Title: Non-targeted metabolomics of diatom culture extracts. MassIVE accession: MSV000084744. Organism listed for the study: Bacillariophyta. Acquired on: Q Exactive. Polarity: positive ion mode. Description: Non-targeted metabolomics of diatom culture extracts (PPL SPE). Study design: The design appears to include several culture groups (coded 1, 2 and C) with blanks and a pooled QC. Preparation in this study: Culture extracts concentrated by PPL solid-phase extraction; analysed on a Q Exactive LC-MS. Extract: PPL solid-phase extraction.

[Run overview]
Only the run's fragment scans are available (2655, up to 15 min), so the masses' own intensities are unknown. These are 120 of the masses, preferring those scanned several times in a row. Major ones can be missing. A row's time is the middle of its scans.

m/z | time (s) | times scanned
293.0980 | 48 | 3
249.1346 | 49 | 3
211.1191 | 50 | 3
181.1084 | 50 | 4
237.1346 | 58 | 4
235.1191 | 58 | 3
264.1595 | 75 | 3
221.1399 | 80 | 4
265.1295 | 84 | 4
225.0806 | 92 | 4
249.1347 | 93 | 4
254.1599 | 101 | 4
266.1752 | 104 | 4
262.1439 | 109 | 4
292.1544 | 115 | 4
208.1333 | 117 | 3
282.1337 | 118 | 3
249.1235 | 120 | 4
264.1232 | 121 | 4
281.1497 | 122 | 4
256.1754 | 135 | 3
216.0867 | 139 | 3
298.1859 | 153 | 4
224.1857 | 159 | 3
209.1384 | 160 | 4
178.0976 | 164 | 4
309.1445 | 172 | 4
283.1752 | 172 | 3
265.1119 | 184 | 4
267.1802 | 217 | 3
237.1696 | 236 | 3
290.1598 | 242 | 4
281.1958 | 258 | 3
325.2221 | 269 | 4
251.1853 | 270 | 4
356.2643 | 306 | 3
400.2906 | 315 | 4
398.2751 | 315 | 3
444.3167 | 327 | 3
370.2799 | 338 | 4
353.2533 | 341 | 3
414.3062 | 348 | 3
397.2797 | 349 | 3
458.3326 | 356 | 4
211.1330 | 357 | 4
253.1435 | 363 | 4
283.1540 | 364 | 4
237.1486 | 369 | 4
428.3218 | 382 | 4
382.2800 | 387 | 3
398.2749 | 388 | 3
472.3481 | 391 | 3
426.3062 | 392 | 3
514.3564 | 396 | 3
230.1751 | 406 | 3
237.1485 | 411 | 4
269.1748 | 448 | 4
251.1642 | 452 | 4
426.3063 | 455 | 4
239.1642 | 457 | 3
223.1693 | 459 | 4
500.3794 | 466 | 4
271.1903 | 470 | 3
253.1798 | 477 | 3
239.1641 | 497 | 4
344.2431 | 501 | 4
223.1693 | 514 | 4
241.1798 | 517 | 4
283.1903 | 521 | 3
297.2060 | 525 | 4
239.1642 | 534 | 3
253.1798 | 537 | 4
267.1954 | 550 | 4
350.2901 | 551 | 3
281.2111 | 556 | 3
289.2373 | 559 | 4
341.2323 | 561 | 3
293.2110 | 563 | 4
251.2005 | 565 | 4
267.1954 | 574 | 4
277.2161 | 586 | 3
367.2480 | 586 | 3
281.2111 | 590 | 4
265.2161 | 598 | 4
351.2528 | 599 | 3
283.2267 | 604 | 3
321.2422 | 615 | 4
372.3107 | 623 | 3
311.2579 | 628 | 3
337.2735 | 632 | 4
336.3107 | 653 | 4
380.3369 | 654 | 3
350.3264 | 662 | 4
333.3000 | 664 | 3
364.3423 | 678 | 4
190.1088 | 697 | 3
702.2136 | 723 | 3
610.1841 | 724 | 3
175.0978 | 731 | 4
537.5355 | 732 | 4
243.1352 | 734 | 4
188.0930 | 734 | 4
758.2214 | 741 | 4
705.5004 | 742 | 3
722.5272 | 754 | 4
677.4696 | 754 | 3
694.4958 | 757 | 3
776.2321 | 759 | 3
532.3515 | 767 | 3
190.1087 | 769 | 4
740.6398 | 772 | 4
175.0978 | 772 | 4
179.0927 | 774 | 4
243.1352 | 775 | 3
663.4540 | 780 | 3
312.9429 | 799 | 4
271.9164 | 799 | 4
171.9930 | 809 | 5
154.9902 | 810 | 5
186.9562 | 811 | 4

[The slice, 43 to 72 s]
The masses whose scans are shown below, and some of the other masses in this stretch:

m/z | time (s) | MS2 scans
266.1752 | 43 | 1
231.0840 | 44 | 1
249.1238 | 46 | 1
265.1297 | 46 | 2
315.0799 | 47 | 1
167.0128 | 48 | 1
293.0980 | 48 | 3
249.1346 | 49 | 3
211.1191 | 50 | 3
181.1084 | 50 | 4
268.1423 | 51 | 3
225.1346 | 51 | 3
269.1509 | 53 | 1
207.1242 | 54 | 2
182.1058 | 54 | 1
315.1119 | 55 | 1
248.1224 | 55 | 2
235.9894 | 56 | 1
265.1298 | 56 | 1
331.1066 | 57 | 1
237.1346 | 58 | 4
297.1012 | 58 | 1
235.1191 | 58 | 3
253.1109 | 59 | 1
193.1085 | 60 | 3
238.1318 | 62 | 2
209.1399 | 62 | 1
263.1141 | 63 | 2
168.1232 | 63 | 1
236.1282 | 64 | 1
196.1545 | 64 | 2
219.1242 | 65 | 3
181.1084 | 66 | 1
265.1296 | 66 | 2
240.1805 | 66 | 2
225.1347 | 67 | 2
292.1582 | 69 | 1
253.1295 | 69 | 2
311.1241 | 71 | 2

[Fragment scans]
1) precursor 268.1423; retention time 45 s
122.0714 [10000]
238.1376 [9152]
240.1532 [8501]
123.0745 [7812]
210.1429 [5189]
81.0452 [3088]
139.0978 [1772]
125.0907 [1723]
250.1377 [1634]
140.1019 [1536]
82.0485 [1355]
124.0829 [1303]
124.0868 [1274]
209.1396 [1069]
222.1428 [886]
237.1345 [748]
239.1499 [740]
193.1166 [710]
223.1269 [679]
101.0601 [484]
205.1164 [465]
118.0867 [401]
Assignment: Small ions: 139.0978 C6H11N4+, 124.0868 C6H10N3+, 122.0714 C6H8N3+, 81.0452 C4H5N2+. No formula scored well. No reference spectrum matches.

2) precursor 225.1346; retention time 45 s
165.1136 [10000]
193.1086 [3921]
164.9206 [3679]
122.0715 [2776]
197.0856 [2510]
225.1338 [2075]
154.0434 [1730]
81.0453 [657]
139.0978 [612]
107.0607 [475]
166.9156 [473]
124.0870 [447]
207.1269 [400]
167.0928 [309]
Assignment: C10H17N4O2+; most likely C10H16N4O2 as [M+H]+. No structure assigned. Confidence 0.85.
Peak assignments: m/z 225.1338 C10H17N4O2+ precursor; m/z 193.1086 C9H13N4O+ (CH4O lost); m/z 165.1136 C8H13N4+ (C2H4O2 lost); m/z 139.0978 C6H11N4+ (C4H6O2 lost); m/z 124.0870 C6H10N3+ (C4H7NO2 lost); m/z 122.0715 C6H8N3+ (C4H9NO2 lost); m/z 107.0607 C6H7N2+ (C4H10N2O2 lost); m/z 81.0453 C4H5N2+ (C6H12N2O2 lost)

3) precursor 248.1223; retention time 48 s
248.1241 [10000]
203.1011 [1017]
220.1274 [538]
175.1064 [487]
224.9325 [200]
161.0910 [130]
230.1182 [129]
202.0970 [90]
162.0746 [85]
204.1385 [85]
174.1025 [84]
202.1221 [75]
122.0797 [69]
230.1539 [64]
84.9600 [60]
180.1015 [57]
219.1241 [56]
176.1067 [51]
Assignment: Best ion formula, uncertain: C12H15N4O2+. What was isolated is the M+1 isotope of that ion.

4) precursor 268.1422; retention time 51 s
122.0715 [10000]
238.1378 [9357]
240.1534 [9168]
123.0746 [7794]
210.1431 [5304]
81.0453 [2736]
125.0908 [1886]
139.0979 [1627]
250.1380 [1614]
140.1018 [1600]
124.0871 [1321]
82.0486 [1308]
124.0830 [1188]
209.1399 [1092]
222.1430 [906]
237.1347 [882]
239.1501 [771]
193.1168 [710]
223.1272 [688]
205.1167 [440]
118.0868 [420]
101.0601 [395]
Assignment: Small ions: 139.0979 C6H11N4+, 124.0871 C6H10N3+, 122.0715 C6H8N3+, 81.0453 C4H5N2+. No formula scored well. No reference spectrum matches.

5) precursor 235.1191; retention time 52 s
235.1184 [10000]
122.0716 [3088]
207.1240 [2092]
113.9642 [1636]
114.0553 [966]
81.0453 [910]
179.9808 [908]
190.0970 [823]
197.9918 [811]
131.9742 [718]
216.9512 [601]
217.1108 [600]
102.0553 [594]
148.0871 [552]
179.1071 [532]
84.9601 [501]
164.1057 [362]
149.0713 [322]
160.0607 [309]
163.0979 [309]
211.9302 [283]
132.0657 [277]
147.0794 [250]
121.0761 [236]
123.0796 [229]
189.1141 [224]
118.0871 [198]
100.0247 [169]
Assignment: C11H15N4O2+; most likely C11H14N4O2 as [M+H]+. No structure assigned. Confidence 0.85.
Structure candidates for C11H14N4O2 [M+H]+, most likely first: Cyclo(his-pro), O=C1C(Cc2cnc[nH]2)N=C(O)C2CCCN12 0.24; not listed 0.76
Peak assignments: m/z 235.1184 C11H15N4O2+ precursor; m/z 207.1240 C10H15N4O+ (CO lost); m/z 190.0970 C10H12N3O+ (CH3NO lost); m/z 189.1141 C10H13N4+ (CH2O2 lost); m/z 164.1057 C8H12N4+•; m/z 163.0979 C8H11N4+ (C3H4O2 lost); m/z 149.0713 C8H9N2O+ (C3H6N2O lost); m/z 148.0871 C8H10N3+ (C3H5NO2 lost); m/z 122.0716 C6H8N3+ (C5H7NO2 lost); m/z 121.0761 C7H9N2+ (C4H6N2O2 lost); m/z 118.0871 C5H12NO2+ (C6H3N3 lost); m/z 114.0553 C5H8NO2+ (C6H7N3 lost); m/z 102.0553 C4H8NO2+ (C7H7N3 lost); m/z 81.0453 C4H5N2+ (C7H10N2O2 lost)

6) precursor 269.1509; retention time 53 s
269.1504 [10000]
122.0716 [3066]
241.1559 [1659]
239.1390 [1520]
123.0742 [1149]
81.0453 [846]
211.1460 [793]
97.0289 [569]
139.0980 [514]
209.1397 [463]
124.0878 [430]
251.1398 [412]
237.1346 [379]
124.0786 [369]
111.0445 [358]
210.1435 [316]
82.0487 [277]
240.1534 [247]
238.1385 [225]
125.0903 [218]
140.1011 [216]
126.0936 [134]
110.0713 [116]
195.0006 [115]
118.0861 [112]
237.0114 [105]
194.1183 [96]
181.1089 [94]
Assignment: Neutral losses: H2O to 251.1398, CO to 241.1559. Small ions: 122.0716 C6H8N3+, 111.0445 C6H7O2+, 97.0289 C5H5O2+, 81.0453 C4H5N2+. No formula scored well. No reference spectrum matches.

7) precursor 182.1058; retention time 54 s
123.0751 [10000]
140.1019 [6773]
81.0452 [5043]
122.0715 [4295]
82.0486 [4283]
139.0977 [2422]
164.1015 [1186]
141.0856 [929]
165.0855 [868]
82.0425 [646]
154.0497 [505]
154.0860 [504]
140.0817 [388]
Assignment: Small ions: 122.0715 C6H8N3+, 81.0452 C4H5N2+. No formula scored well. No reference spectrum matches.

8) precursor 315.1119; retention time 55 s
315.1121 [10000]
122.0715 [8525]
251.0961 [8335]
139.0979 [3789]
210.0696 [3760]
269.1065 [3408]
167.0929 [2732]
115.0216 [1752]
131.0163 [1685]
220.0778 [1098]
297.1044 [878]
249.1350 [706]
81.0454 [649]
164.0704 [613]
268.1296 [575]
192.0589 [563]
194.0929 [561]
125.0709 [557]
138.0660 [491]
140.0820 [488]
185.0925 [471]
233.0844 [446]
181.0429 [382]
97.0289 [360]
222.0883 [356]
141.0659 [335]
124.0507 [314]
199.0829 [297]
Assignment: Best ion formula, uncertain: C12H19N4O4S+. Confidence 0.64.
Structure candidates for C12H18N4O4S [M+H]+, most likely first: CC(=C(CCO)S(=O)O)N(C=O)Cc1cnc(C)nc1N 0.12; not listed 0.88
Peak assignments: m/z 315.1121 C12H19N4O4S+ precursor; m/z 269.1065 C11H17N4O2S+ (CH2O2 lost); m/z 268.1296 C12H18N3O4+ (HNS lost); m/z 251.0961 C11H15N4OS+ (CH2O2 + H2O lost); m/z 249.1350 C12H17N4O2+ (H2O2S lost); m/z 233.0844 C10H17O4S+ (C2H2N4 lost); m/z 222.0883 C10H12N3O3+ (C2H7NOS lost); m/z 210.0696 C9H12N3OS+ (C3H7NO3 lost); m/z 194.0929 C9H12N3O2+ (C3H7NO2S lost); m/z 192.0589 C9H10N3S+ (C3H9NO4 lost); m/z 185.0925 C8H13N2O3+ (C4H6N2OS lost); m/z 181.0429 C8H9N2OS+ (C4H10N2O3 lost); m/z 167.0929 C7H11N4O+ (C5H8O3S lost); m/z 164.0704 C9H10NO2+ (C3H9N3O2S lost); m/z 140.0820 C6H10N3O+ (C6H9NO3S lost); m/z 139.0979 C6H11N4+ (C6H8O4S lost); m/z 138.0660 C6H8N3O+ (C6H11NO3S lost); m/z 131.0163 C5H7O2S+ (C7H12N4O2 lost); m/z 125.0709 C6H9N2O+ (C6H10N2O3S lost); m/z 122.0715 C6H8N3+ (C6H11NO4S lost); m/z 115.0216 C5H7OS+; m/z 97.0289 C5H5O2+; m/z 81.0454 C4H5N2+

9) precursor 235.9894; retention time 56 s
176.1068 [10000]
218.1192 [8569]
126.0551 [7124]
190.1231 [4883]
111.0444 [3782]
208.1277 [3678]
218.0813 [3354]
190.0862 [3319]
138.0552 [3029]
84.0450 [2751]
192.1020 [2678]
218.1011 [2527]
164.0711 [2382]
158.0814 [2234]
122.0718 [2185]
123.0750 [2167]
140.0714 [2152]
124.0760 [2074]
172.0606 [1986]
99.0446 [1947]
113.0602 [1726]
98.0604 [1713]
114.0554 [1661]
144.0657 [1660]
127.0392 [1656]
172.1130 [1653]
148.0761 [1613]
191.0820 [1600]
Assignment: No formula scored well. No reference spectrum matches.

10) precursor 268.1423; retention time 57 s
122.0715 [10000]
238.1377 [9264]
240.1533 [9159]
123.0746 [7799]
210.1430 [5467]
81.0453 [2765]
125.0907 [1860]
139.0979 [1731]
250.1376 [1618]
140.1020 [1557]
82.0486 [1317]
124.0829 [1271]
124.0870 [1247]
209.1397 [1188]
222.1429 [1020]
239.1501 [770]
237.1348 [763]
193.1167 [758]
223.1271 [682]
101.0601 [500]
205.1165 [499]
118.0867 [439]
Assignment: Small ions: 139.0979 C6H11N4+, 124.0870 C6H10N3+, 122.0715 C6H8N3+, 101.0601 C5H9O2+, 81.0453 C4H5N2+. No formula scored well. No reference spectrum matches.

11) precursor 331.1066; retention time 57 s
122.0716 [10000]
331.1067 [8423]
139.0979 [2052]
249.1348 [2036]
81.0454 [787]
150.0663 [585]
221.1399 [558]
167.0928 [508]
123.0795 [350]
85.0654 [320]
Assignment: Best ion formula, uncertain: C12H19N4O5S+. Confidence 0.69.
Structure candidates for C12H18N4O5S [M+H]+, most likely first: CC(=C(CCO)S(=O)(=O)O)N(C=O)Cc1cnc(C)nc1N 0.13; not listed 0.87
Peak assignments: m/z 331.1067 C12H19N4O5S+ precursor; m/z 249.1348 C12H17N4O2+ (H2O3S lost); m/z 221.1399 C11H17N4O+ (CH2O4S lost); m/z 167.0928 C7H11N4O+ (C5H8O4S lost); m/z 150.0663 C7H8N3O+ (C5H11NO4S lost); m/z 139.0979 C6H11N4+ (C6H8O5S lost); m/z 122.0716 C6H8N3+; m/z 81.0454 C4H5N2+

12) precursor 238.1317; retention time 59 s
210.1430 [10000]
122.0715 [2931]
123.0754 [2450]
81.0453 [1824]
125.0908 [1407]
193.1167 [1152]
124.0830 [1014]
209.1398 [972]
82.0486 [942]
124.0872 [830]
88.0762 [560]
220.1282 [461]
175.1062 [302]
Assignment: Small ions: 124.0872 C6H10N3+, 122.0715 C6H8N3+, 88.0762 C4H10NO+, 81.0453 C4H5N2+. No formula scored well. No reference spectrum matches.

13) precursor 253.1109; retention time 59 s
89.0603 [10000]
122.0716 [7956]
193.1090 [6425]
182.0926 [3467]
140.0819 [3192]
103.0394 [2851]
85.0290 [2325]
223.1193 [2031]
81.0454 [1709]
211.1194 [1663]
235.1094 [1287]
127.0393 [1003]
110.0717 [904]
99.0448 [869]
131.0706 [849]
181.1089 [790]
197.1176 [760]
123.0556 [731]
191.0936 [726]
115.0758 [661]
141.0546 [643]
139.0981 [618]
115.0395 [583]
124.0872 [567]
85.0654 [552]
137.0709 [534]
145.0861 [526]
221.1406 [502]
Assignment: Small ions: 145.0861 C7H13O3+, 140.0819 C6H10N3O+, 139.0981 C6H11N4+, 137.0709 C7H9N2O+, 131.0706 C6H11O3+, 124.0872 C6H10N3+, 123.0556 C6H7N2O+, 122.0716 C6H8N3+, 115.0758 C6H11O2+, 110.0717 C5H8N3+, 103.0394 C4H7O3+, 89.0603 C4H9O2+, 85.0654 C5H9O+. No formula scored well. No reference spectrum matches.

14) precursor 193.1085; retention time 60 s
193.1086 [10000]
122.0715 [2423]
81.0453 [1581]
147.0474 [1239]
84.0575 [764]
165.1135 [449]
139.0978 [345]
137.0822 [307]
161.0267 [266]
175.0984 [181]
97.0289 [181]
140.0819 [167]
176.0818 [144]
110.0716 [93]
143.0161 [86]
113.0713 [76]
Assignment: C9H13N4O+; most likely C9H12N4O as [M+H]+. No structure assigned. Confidence 0.83.
Structure candidates for C9H12N4O [M+H]+, most likely first: C=CC(=O)NCc1cnc(C)nc1N (in silico) 0.17; not listed 0.83
Peak assignments: m/z 193.1086 C9H13N4O+ precursor; m/z 176.0818 C9H10N3O+ (NH3 lost); m/z 175.0984 C9H11N4+ (H2O lost); m/z 165.1135 C8H13N4+ (CO lost); m/z 140.0819 C6H10N3O+ (C3H3N lost); m/z 139.0978 C6H11N4+ (C3H2O lost); m/z 137.0822 C6H9N4+ (C3H4O lost); m/z 122.0715 C6H8N3+ (C3H5NO lost); m/z 81.0453 C4H5N2+ (C5H8N2O lost)

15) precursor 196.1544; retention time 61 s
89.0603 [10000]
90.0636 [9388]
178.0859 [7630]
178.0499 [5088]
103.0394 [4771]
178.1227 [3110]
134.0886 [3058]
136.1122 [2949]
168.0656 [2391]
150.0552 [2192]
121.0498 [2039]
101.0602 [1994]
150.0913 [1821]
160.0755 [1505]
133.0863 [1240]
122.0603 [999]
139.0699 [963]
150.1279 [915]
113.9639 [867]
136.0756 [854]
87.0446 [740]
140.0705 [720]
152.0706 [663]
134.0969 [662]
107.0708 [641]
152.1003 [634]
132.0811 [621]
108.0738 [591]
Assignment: Best ion formula, uncertain: C8H22NO4+.

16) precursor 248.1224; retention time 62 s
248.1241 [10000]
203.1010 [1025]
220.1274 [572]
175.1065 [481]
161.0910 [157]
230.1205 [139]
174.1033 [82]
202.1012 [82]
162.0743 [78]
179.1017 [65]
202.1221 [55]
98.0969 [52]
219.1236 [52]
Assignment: Neutral losses: CO to 220.1274, CH3NO to 203.1010. Small ions: 174.1033 C10H12N3+. No formula scored well. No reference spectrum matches.

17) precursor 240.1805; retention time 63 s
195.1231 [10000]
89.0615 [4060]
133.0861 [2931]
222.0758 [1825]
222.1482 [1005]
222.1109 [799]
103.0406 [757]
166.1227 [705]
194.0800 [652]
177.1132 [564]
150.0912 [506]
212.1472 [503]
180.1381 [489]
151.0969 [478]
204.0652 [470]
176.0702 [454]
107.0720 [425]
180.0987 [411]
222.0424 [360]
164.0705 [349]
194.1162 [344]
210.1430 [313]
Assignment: Best ion formula, uncertain: C10H26NO5+. This spectrum alone may not be enough to confirm it. Confidence 0.69.
Structure candidates for C10H22O5 [M+NH4]+, most likely first: 3,6,9,12-Tetraoxatetradecan-1-ol, CCOCCOCCOCCOCCO 0.31; not listed 0.69
Peak assignments: m/z 195.1231 C8H19O5+ (C2H7N lost); m/z 177.1132 C8H17O4+; m/z 151.0969 C6H15O4+ (C4H11NO lost)

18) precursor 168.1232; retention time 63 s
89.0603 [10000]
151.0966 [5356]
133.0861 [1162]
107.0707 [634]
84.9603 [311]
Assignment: [M+NH4]+ of C6H14O4, probably Triethylene glycol, OCCOCCOCCO. Confidence 0.81.
Structure candidates for C6H14O4 [M+NH4]+, most likely first: Triethylene glycol, OCCOCCOCCO 0.81; not listed 0.19
Peak assignments: m/z 151.0966 C6H15O4+ (NH3 lost); m/z 133.0861 C6H13O3+ (H2O + NH3 lost); m/z 107.0707 C4H11O3+ (C2H7NO lost); m/z 89.0603 C4H9O2+

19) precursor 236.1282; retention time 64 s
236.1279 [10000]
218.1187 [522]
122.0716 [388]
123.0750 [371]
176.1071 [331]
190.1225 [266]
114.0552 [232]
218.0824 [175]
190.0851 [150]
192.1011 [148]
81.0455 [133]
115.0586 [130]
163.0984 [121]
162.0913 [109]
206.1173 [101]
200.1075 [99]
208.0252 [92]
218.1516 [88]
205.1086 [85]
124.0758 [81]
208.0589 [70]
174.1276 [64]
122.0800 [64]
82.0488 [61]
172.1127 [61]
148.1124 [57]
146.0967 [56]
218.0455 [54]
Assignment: Ion formula C13H18NO3+; adduct and structure open.

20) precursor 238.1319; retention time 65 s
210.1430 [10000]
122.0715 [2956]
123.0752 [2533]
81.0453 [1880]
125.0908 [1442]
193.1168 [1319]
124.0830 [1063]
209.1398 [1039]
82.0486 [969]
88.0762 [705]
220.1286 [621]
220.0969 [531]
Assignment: Small ions: 122.0715 C6H8N3+, 88.0762 C4H10NO+, 81.0453 C4H5N2+. No formula scored well. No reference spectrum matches.

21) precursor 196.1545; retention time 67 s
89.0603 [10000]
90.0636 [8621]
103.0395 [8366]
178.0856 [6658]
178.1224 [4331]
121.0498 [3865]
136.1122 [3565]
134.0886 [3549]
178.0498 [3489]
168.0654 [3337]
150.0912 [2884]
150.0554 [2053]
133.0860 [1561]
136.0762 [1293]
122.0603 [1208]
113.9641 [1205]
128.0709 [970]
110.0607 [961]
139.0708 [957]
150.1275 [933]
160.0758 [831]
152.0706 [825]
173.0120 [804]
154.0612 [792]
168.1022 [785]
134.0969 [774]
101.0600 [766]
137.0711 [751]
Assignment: Best ion formula, uncertain: C8H22NO4+. This spectrum alone may not be enough to confirm it.

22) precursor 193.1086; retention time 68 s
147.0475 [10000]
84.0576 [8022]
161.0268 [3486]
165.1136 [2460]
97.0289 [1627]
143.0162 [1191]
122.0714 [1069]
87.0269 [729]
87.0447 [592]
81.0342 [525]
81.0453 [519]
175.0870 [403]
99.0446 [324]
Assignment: Best ion formula, uncertain: C9H13N4O+. This scan alone may not settle the call.

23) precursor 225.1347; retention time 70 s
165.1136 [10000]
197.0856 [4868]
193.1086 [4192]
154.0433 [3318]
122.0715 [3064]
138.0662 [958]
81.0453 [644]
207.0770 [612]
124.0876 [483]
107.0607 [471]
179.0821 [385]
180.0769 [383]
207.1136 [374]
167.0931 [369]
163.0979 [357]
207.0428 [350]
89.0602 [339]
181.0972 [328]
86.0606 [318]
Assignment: C10H17N4O2+; most likely C10H16N4O2 as [M+H]+. No structure assigned. Confidence 0.83.
Peak assignments: m/z 193.1086 C9H13N4O+ (CH4O lost); m/z 165.1136 C8H13N4+ (C2H4O2 lost); m/z 138.0662 C6H8N3O+ (C4H9NO lost); m/z 124.0876 C6H10N3+ (C4H7NO2 lost); m/z 122.0715 C6H8N3+ (C4H9NO2 lost); m/z 107.0607 C6H7N2+ (C4H10N2O2 lost); m/z 81.0453 C4H5N2+ (C6H12N2O2 lost)

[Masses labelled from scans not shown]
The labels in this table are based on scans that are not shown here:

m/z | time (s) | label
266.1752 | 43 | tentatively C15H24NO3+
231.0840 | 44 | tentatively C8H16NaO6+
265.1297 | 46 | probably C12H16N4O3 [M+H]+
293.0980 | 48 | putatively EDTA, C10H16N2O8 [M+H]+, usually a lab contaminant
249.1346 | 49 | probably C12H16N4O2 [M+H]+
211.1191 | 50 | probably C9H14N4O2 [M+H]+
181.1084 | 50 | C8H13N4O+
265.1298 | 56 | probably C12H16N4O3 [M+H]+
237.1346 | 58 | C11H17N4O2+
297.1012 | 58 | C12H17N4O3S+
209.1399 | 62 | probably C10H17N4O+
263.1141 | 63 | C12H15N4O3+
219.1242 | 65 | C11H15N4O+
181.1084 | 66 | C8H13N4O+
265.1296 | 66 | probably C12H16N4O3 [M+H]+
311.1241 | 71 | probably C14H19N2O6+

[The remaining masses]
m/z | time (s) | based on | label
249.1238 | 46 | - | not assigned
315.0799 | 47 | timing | probably [M+Na]+ of the molecule that gives 293.0980 (putatively EDTA), usually a lab contaminant
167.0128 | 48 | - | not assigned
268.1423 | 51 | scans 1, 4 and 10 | not assigned
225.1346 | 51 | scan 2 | probably C10H16N4O2 [M+H]+
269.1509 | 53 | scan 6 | not assigned
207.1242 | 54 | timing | probably [M+H-H2O]+ of the molecule that gives 225.1346 (C10H16N4O2)
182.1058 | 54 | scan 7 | not assigned
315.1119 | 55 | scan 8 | tentatively C12H19N4O4S+
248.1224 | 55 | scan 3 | perhaps an isotope peak of C12H15N4O2+
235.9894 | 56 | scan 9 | not assigned
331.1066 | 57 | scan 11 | tentatively C12H19N4O5S+
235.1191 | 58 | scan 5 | probably C11H14N4O2 [M+H]+
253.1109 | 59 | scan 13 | not assigned
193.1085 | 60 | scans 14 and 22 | probably C9H12N4O [M+H]+
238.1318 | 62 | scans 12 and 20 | not assigned
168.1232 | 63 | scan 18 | likely Triethylene glycol, C6H14O4 [M+NH4]+, usually a lab contaminant
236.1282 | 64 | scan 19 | probably C13H18NO3+
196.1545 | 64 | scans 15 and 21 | tentatively C8H22NO4+
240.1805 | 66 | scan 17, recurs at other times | tentatively C10H26NO5+ (perhaps background, or a peak's tail)
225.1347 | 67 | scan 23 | probably C10H16N4O2 [M+H]+
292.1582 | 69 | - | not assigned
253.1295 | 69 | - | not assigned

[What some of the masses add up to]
- At 48 s, 2 masses probably come from one molecule, putatively EDTA (C10H16N2O8), usually a lab contaminant: 293.0980 [M+H]+ and 315.0799 [M+Na]+.
- At 51 s, 2 masses probably come from one molecule, C10H16N4O2: 225.1346 [M+H]+ and 207.1242 [M+H-H2O]+.